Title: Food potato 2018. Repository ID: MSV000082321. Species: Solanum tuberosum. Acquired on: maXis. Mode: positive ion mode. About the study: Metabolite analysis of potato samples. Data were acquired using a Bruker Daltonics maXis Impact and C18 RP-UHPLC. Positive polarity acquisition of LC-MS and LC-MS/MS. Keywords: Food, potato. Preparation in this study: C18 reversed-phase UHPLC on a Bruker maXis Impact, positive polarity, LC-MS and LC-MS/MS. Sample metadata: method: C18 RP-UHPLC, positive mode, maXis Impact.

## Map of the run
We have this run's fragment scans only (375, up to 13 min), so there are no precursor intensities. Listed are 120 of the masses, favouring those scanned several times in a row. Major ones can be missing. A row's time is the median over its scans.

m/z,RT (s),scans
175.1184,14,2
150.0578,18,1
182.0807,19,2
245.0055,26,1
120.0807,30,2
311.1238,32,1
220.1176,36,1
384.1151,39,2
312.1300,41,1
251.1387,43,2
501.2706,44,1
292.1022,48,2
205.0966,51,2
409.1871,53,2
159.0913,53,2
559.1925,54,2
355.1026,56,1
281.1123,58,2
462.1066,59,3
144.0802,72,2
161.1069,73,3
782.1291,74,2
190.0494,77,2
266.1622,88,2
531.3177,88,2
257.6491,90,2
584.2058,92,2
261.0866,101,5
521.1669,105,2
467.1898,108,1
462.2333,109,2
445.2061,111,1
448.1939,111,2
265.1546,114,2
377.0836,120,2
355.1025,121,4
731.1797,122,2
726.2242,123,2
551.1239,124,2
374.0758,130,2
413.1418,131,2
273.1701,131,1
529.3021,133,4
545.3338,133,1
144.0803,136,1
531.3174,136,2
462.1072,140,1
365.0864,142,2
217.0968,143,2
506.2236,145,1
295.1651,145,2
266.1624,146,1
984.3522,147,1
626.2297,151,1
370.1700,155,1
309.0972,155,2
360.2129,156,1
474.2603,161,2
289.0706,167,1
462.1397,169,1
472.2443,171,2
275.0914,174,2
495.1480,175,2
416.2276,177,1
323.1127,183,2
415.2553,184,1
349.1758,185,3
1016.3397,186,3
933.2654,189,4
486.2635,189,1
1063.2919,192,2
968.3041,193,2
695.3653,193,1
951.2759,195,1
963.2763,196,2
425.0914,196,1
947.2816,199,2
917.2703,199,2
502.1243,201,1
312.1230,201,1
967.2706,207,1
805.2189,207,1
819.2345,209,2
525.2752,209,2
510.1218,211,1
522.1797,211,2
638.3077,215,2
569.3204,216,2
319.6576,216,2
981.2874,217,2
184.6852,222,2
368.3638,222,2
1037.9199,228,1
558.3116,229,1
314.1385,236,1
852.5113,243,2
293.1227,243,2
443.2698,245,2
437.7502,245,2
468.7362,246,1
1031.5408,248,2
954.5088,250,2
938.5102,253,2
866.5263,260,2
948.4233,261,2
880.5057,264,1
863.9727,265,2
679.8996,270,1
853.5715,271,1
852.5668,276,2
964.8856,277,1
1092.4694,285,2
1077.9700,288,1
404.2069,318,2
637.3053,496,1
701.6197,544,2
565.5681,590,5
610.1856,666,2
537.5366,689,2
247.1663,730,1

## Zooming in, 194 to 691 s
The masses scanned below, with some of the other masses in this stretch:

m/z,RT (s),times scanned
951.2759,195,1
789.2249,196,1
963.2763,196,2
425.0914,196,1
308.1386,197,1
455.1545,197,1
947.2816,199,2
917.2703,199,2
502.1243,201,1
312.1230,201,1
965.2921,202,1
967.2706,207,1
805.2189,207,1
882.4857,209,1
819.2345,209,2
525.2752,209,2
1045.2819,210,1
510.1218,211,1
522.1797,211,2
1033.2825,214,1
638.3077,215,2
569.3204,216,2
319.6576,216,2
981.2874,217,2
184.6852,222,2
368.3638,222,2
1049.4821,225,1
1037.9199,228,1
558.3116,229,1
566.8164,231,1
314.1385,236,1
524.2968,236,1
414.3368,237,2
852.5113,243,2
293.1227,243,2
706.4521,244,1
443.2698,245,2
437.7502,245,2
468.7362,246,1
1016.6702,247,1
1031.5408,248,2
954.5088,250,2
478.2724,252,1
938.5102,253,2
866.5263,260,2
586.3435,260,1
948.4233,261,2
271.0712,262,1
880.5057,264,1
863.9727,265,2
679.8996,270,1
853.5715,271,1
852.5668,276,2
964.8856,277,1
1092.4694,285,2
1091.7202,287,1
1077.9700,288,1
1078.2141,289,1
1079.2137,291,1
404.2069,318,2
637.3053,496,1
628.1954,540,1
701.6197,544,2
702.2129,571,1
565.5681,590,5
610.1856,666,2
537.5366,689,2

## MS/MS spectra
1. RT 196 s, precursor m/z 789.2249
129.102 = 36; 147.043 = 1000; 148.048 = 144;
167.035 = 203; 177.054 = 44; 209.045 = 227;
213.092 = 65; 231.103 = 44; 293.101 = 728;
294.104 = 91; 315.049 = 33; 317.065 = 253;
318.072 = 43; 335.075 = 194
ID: The ion is C37H41O19+. Class: Flavonoids.
Annotated peaks: m/z 147.043 C9H7O2+ | m/z 177.054 C10H9O3+ | m/z 209.045 C10H9O5+ | m/z 213.092 C14H13O2+ | m/z 293.101 C15H17O6+ | m/z 317.065 C16H13O7+ | m/z 335.075 C16H15O8+

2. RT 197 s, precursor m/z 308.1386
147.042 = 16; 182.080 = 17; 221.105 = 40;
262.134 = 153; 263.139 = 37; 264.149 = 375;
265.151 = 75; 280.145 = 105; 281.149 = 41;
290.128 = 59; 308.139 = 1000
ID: The ion is C18H18N3O2+.
Annotated peaks: m/z 262.134 C17H16N3+ loss of CH2O2 | m/z 264.149 C17H18N3+ loss of CO2 | m/z 280.145 C17H18N3O+ loss of CO | m/z 290.128 C18H16N3O+ loss of H2O | m/z 308.139 C18H18N3O2+ (precursor)

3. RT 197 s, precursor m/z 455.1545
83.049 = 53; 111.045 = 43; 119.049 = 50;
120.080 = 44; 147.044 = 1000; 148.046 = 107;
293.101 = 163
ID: Tentative composition C21H27O11+.
Chance of each structure for C21H26O11 [M+H]+: O=C(C=Cc1ccc(O)cc1)OC1C(O)C=CC(OC2OC(CO)C(O)C(O)C2O)C1O (in silico): 0.13 | other: 0.87
Annotated peaks: m/z 83.049 C5H7O+ | m/z 111.045 C6H7O2+ | m/z 119.049 C8H7O+ | m/z 147.044 C9H7O2+ | m/z 293.101 C15H17O6+ loss of C6H10O5

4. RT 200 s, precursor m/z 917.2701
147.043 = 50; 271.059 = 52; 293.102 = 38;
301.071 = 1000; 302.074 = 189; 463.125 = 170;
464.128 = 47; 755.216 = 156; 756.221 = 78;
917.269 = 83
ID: [M]+ of C43H49O22; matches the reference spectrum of COc1cc(-c2[o+]c3cccc(OC4OC(CO)C(O)C(O)C4O)c3cc2OC2OC(COC3OC(C)C(OC(=O)C=Cc4ccc(O)cc4)C(O)C3O)C(O)C(O)C2O)cc(O)c1O. A positional isomer or stereoisomer could give the same spectrum.
Annotated peaks: m/z 147.043 C9H7O2+ | m/z 271.059 C15H11O5+ | m/z 293.102 C15H17O6+ | m/z 301.071 C16H13O6+ | m/z 463.125 C22H23O11+ | m/z 755.216 C37H39O17+ loss of C6H10O5 | m/z 917.269 C43H49O22+ (precursor)

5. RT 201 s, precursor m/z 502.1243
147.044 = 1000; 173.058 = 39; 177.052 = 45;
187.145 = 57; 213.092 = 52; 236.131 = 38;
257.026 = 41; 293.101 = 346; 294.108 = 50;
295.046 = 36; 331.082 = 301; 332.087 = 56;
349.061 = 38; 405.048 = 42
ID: Formula candidates: C21H25N3NaO8S+, score 0.13.

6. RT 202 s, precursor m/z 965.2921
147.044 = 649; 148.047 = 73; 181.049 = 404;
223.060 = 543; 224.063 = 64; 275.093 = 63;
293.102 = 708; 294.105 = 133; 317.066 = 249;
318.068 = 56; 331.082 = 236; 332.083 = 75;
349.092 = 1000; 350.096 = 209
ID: The ion is C44H53O24+.
Annotated peaks: m/z 147.044 C9H7O2+ | m/z 181.049 C9H9O4+ | m/z 223.060 C11H11O5+ | m/z 293.102 C15H17O6+ | m/z 317.066 C16H13O7+ | m/z 331.082 C17H15O7+ | m/z 349.092 C17H17O8+

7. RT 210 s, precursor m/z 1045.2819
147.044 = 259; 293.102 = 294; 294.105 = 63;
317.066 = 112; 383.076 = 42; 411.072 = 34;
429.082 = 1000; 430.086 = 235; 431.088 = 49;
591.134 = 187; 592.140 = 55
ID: The ion is C48H53O26+.
Annotated peaks: m/z 147.044 C9H7O2+ | m/z 293.102 C15H17O6+ | m/z 317.066 C16H13O7+ | m/z 383.076 C20H15O8+ | m/z 429.082 C21H17O10+ | m/z 591.134 C27H27O15+

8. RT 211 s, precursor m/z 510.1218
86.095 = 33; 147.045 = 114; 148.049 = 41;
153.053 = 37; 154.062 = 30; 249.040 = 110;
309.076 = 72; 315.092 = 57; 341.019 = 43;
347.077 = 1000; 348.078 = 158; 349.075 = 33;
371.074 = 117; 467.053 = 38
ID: Tentative composition C22H24NO13+.
Annotated peaks: m/z 147.045 C9H7O2+ | m/z 249.040 C12H9O6+ | m/z 309.076 C18H13O5+ | m/z 347.077 C17H15O8+ loss of C5H9NO5 | m/z 371.074 C19H15O8+ loss of C3H9NO5

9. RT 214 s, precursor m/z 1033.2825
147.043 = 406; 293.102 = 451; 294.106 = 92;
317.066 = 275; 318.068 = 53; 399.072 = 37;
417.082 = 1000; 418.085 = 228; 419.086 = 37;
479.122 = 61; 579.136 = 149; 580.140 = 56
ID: Tentative composition C47H53O26+.
Annotated peaks: m/z 147.043 C9H7O2+ | m/z 293.102 C15H17O6+ | m/z 317.066 C16H13O7+ | m/z 417.082 C20H17O10+ | m/z 479.122 C15H27O17+

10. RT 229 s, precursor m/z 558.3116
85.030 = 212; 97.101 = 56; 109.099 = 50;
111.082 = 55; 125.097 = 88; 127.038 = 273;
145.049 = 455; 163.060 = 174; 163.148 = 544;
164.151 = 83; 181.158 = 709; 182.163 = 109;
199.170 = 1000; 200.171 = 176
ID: C24H48NO13+; most likely C24H44O13 as [M+NH4]+. No structure assigned.
Annotated peaks: m/z 97.101 C7H13+ | m/z 125.097 C8H13O+ | m/z 127.038 C6H7O3+ | m/z 145.049 C6H9O4+ | m/z 163.060 C6H11O5+ | m/z 163.148 C12H19+ | m/z 181.158 C12H21O+ | m/z 199.170 C12H23O2+

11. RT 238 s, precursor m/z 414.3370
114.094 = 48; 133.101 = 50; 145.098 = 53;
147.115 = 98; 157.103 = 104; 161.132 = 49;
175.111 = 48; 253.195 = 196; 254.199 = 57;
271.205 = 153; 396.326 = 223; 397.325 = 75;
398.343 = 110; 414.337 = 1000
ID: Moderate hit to Solasodine, CC1CCC2(NC1)OC1CC3C4CC=C5CC(O)CCC5(C)C4CCC3(C)C1C2C; C27H43NO2 as [M+H]+. The formula is firmer than the structure.
Annotated peaks: m/z 175.111 C12H15O+ | m/z 253.195 C19H25+ loss of C8H19NO2 | m/z 271.205 C19H27O+ loss of C8H17NO | m/z 396.326 C27H42NO+ loss of H2O | m/z 414.337 C27H44NO2+ (precursor)

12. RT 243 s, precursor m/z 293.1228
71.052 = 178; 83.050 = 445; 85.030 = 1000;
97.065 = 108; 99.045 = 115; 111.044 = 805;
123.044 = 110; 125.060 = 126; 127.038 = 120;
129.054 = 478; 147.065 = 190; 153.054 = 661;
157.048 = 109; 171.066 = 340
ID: The ion is C12H21O8+.
Annotated peaks: m/z 83.050 C5H7O+ | m/z 97.065 C6H9O+ loss of C6H12O7 | m/z 99.045 C5H7O2+ loss of C7H14O6 | m/z 111.044 C6H7O2+ loss of C6H14O6 | m/z 123.044 C7H7O2+ | m/z 125.060 C7H9O2+ loss of C5H12O6 | m/z 127.038 C6H7O3+ loss of C6H14O5 | m/z 129.054 C6H9O3+ loss of C6H12O5 | m/z 147.065 C6H11O4+ loss of C6H10O4 | m/z 153.054 C8H9O3+ | m/z 157.048 C7H9O4+ loss of C5H12O4 | m/z 171.066 C8H11O4+ loss of C4H10O4

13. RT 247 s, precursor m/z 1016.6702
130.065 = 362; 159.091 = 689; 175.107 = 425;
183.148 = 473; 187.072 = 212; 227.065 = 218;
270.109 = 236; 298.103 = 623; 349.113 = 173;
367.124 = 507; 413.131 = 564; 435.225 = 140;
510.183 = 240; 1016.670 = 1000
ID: Small ions: 130.065 C9H8N+. Possible markers: 130.065 (indole methylene).

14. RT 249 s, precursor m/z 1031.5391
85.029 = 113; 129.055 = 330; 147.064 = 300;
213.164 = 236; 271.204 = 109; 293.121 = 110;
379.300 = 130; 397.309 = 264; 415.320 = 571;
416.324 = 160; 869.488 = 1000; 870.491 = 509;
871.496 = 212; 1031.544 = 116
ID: The ion is C51H83O21+.
Annotated peaks: m/z 85.029 C4H5O2+ | m/z 129.055 C6H9O3+ | m/z 147.064 C6H11O4+ | m/z 213.164 C16H21+ | m/z 271.204 C19H27O+ | m/z 293.121 C12H21O8+ | m/z 379.300 C27H39O+ | m/z 397.309 C27H41O2+ | m/z 415.320 C27H43O3+ | m/z 869.488 C45H73O16+ loss of C6H10O5 | m/z 870.491 C45H74O16+• | m/z 1031.544 C51H83O21+ (precursor)

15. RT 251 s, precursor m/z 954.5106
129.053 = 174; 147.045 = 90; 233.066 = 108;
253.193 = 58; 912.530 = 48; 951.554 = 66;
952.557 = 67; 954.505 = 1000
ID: The ion is C48H76NO18+. This scan alone may not settle the call.

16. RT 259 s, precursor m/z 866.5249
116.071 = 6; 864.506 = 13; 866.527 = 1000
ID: Tentative composition C46H76NO14+.

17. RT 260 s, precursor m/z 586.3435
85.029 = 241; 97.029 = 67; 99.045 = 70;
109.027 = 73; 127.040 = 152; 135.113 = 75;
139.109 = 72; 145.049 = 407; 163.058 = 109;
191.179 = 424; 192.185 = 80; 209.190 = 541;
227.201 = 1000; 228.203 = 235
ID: C26H52NO13+; most likely C26H48O13 as [M+NH4]+. No structure assigned.
Annotated peaks: m/z 85.029 C4H5O2+ | m/z 97.029 C5H5O2+ | m/z 127.040 C6H7O3+ | m/z 145.049 C6H9O4+ | m/z 191.179 C14H23+ | m/z 209.190 C14H25O+ | m/z 227.201 C14H27O2+

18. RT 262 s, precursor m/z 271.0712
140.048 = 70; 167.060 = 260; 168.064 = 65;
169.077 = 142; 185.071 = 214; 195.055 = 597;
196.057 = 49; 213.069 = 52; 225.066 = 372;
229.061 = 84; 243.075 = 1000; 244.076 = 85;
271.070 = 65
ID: C14H11N2O4+; most likely C14H10N2O4 as [M+H]+. No structure assigned. Class: Harmala alkaloids.
Chance of each structure for C14H10N2O4 [M+H]+: O=C(O)c1cc2c([nH]c3ccccc32)c(C(=O)CO)n1 (in silico): 0.09 | COC(=O)c1cc2c([nH]c3ccccc32)c(C(=O)O)n1: 0.06 | 1-methoxycarbonyl-9H-pyrido[3,4-b]indole-3-carboxylic acid, COC(=O)c1nc(C(=O)O)cc2c1[nH]c1ccccc12: 0.03 | other: 0.82
Annotated peaks: m/z 167.060 C11H7N2+ loss of C3H4O4 | m/z 169.077 C11H9N2+ loss of C3H2O4 | m/z 185.071 C11H9N2O+ loss of C3H2O3 | m/z 195.055 C12H7N2O+ loss of C2H4O3 | m/z 225.066 C13H9N2O2+ loss of CH2O2 | m/z 229.061 C12H9N2O3+ loss of C2H2O | m/z 243.075 C13H11N2O3+ loss of CO | m/z 271.070 C14H11N2O4+ (precursor)

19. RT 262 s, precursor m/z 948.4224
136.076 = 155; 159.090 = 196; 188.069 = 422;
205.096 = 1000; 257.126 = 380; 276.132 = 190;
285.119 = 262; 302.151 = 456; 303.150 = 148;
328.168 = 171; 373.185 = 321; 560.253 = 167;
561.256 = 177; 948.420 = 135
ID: Tentative composition C49H58N9O11+.
Annotated peaks: m/z 136.076 C8H10NO+ | m/z 159.090 C10H11N2+ | m/z 188.069 C11H10NO2+ | m/z 205.096 C11H13N2O2+ | m/z 257.126 C11H13N8+ | m/z 948.420 C49H58N9O11+ (precursor)

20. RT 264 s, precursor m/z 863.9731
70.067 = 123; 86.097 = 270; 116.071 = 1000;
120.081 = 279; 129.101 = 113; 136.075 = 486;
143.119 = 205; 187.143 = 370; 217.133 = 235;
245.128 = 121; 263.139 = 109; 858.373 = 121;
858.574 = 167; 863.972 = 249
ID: Small ions: 120.081 C8H10N+, 116.071 C5H10NO2+, 86.097 C5H12N+. Possible markers: 120.081 (phenylalanine immonium), 86.097 (leucine or isoleucine immonium).

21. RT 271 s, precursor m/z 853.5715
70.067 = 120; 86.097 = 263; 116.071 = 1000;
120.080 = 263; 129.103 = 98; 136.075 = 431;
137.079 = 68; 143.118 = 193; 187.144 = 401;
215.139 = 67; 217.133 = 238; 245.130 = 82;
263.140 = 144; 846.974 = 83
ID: Small ions: 129.103 C6H13N2O+, 120.080 C8H10N+, 116.071 C5H10NO2+, 86.097 C5H12N+. Possible markers: 120.080 (phenylalanine immonium), 86.097 (leucine or isoleucine immonium).

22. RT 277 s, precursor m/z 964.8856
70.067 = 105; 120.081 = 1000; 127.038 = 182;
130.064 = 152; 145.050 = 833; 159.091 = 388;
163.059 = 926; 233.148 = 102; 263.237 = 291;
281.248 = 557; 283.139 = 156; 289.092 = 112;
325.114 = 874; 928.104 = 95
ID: Small ions: 120.081 C8H10N+. Possible markers: 120.081 (phenylalanine immonium).

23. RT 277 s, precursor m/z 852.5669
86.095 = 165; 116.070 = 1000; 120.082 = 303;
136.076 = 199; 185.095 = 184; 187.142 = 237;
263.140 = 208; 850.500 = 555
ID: Small ions: 136.076 C8H10NO+, 120.082 C8H10N+, 116.070 C5H10NO2+. Possible markers: 136.076 (tyrosine immonium), 120.082 (phenylalanine immonium).

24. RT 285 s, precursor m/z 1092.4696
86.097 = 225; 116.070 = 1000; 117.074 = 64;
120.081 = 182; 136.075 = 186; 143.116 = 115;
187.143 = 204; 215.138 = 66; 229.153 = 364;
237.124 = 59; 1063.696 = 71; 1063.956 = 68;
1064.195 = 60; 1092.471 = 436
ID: Small ions: 120.081 C8H10N+, 116.070 C5H10NO2+, 86.097 C5H12N+. Possible markers: 120.081 (phenylalanine immonium), 86.097 (leucine or isoleucine immonium).

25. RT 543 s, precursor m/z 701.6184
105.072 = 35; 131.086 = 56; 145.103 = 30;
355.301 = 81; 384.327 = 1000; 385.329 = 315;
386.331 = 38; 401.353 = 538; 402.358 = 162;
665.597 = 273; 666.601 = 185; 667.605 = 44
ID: Tentative composition C44H81N2O4+.
Chance of each structure for C44H80N2O4 [M+H]+: CCCCCCC(O)CCCCCCCCCCC(=O)NCc1cccc(CNC(=O)CCCCCCCCCCC(O)CCCCCC)c1: 0.28 | CCCCCCC(O)CCCCCCCCCCC(=O)NCc1ccc(CNC(=O)CCCCCCCCCCC(O)CCCCCC)cc1: 0.17 | CCCCCCCC(O)CCCCCCCCCC(=O)NCc1cccc(CNC(=O)CCCCCCCCCC(O)CCCCCCC)c1: 0.03 | other: 0.52
Annotated peaks: m/z 131.086 C10H11+ | m/z 355.301 C25H39O+ | m/z 384.327 C26H42NO+ | m/z 401.353 C26H45N2O+ | m/z 665.597 C44H77N2O2+ loss of 2 H2O | m/z 666.601 C44H78N2O2+•

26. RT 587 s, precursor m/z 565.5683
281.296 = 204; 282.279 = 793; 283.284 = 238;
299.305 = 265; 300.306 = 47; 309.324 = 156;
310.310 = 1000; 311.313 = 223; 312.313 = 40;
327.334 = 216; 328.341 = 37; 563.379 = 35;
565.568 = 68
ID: Likely N-[2-(hexadecanoylamino)ethyl]octadecanamide, CCCCCCCCCCCCCCCCCC(=O)NCCNC(=O)CCCCCCCCCCCCCCC or a close isomer (C36H72N2O2, [M+H]+).
Annotated peaks: m/z 281.296 C18H37N2+ | m/z 282.279 C18H36NO+ | m/z 299.305 C18H39N2O+ | m/z 309.324 C20H41N2+ | m/z 310.310 C20H40NO+ | m/z 327.334 C20H43N2O+ | m/z 565.568 C36H73N2O2+ (precursor)

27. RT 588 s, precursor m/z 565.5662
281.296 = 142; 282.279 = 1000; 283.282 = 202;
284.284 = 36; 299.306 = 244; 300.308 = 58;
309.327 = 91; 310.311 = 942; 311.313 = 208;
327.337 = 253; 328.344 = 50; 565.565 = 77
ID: Likely N-[2-(hexadecanoylamino)ethyl]octadecanamide, CCCCCCCCCCCCCCCCCC(=O)NCCNC(=O)CCCCCCCCCCCCCCC or a close isomer (C36H72N2O2, [M+H]+).
Annotated peaks: m/z 281.296 C18H37N2+ | m/z 282.279 C18H36NO+ | m/z 299.306 C18H39N2O+ | m/z 309.327 C20H41N2+ | m/z 310.311 C20H40NO+ | m/z 327.337 C20H43N2O+ | m/z 565.565 C36H73N2O2+ (precursor)

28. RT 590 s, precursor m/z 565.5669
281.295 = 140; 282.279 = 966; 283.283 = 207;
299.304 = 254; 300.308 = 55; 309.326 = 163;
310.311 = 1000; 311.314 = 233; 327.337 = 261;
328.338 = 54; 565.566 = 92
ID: Likely N-[2-(hexadecanoylamino)ethyl]octadecanamide, CCCCCCCCCCCCCCCCCC(=O)NCCNC(=O)CCCCCCCCCCCCCCC or a close isomer (C36H72N2O2, [M+H]+).
Annotated peaks: m/z 281.295 C18H37N2+ | m/z 282.279 C18H36NO+ | m/z 299.304 C18H39N2O+ | m/z 309.326 C20H41N2+ | m/z 310.311 C20H40NO+ | m/z 327.337 C20H43N2O+ | m/z 565.566 C36H73N2O2+ (precursor)

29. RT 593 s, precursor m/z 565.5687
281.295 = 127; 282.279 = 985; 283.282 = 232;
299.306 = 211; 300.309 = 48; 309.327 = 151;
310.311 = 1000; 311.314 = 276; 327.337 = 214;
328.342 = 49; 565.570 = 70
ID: Likely N-[2-(hexadecanoylamino)ethyl]octadecanamide, CCCCCCCCCCCCCCCCCC(=O)NCCNC(=O)CCCCCCCCCCCCCCC or a close isomer (C36H72N2O2, [M+H]+).
Annotated peaks: m/z 281.295 C18H37N2+ | m/z 282.279 C18H36NO+ | m/z 299.306 C18H39N2O+ | m/z 309.327 C20H41N2+ | m/z 310.311 C20H40NO+ | m/z 327.337 C20H43N2O+ | m/z 565.570 C36H73N2O2+ (precursor)

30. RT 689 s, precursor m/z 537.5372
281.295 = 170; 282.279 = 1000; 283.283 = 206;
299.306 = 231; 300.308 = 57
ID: [M+H]+ of C34H68N2O2; a weak lead is N-[2-(hexadecanoylamino)ethyl]hexadecanamide, CCCCCCCCCCCCCCCC(=O)NCCNC(=O)CCCCCCCCCCCCCCC or something close to it. Class: Fatty Acyls.
Annotated peaks: m/z 281.295 C18H37N2+ | m/z 282.279 C18H36NO+ | m/z 299.306 C18H39N2O+

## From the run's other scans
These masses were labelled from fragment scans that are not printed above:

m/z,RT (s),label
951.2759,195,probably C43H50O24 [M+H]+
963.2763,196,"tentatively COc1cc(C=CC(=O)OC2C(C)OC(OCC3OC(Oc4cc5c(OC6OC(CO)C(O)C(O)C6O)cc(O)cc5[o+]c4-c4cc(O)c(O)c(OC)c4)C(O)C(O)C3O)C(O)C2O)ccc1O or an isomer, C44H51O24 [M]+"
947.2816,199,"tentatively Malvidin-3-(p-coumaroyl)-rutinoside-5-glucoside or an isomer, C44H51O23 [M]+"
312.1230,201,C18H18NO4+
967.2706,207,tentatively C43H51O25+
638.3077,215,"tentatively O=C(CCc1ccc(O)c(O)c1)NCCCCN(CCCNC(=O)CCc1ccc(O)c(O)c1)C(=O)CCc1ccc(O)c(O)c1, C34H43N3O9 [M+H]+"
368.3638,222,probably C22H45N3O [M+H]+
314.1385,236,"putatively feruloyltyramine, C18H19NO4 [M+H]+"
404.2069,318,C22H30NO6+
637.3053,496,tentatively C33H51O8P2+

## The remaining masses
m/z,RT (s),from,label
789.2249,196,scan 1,C37H41O19+
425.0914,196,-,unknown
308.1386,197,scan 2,C18H18N3O2+
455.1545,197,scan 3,tentatively C21H27O11+
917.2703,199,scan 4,"putatively COc1cc(-c2[o+]c3cccc(OC4OC(CO)C(O)C(O)C4O)c3cc2OC2OC(COC3OC(C)C(OC(=O)C=Cc4ccc(O)cc4)C(O)C3O)C(O)C(O)C2O)cc(O)c1O or an isomer, C43H49O22 [M]+"
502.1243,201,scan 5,unknown
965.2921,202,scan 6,C44H53O24+
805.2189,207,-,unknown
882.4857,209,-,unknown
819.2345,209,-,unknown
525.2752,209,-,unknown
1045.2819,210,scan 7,C48H53O26+
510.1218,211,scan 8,tentatively C22H24NO13+
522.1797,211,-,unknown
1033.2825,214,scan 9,tentatively C47H53O26+
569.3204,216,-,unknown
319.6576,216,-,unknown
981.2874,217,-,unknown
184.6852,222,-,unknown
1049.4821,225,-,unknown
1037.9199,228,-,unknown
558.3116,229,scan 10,probably C24H44O13 [M+NH4]+
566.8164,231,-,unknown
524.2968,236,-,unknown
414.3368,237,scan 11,"tentatively Solasodine or an isomer, C27H43NO2 [M+H]+"
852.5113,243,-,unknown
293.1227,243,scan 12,C12H21O8+
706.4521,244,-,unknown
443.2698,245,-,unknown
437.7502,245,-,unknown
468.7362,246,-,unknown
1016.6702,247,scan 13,unknown
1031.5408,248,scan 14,C51H83O21+
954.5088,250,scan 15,probably C48H76NO18+
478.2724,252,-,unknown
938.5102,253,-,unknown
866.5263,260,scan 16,tentatively C46H76NO14+
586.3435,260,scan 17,probably C26H48O13 [M+NH4]+
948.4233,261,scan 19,tentatively C49H58N9O11+
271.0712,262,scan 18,probably C14H10N2O4 [M+H]+
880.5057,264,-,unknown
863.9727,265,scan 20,unknown
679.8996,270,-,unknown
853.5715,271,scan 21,unknown
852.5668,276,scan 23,unknown
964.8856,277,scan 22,unknown
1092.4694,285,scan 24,unknown
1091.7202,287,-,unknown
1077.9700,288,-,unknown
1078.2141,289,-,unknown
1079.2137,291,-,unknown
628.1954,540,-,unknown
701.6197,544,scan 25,tentatively C44H81N2O4+
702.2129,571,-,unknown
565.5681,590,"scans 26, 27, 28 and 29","likely N-[2-(hexadecanoylamino)ethyl]octadecanamide or an isomer, C36H72N2O2 [M+H]+, usually a lab contaminant"
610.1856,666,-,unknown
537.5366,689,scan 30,"tentatively N-[2-(hexadecanoylamino)ethyl]hexadecanamide or an isomer, C34H68N2O2 [M+H]+, usually a lab contaminant"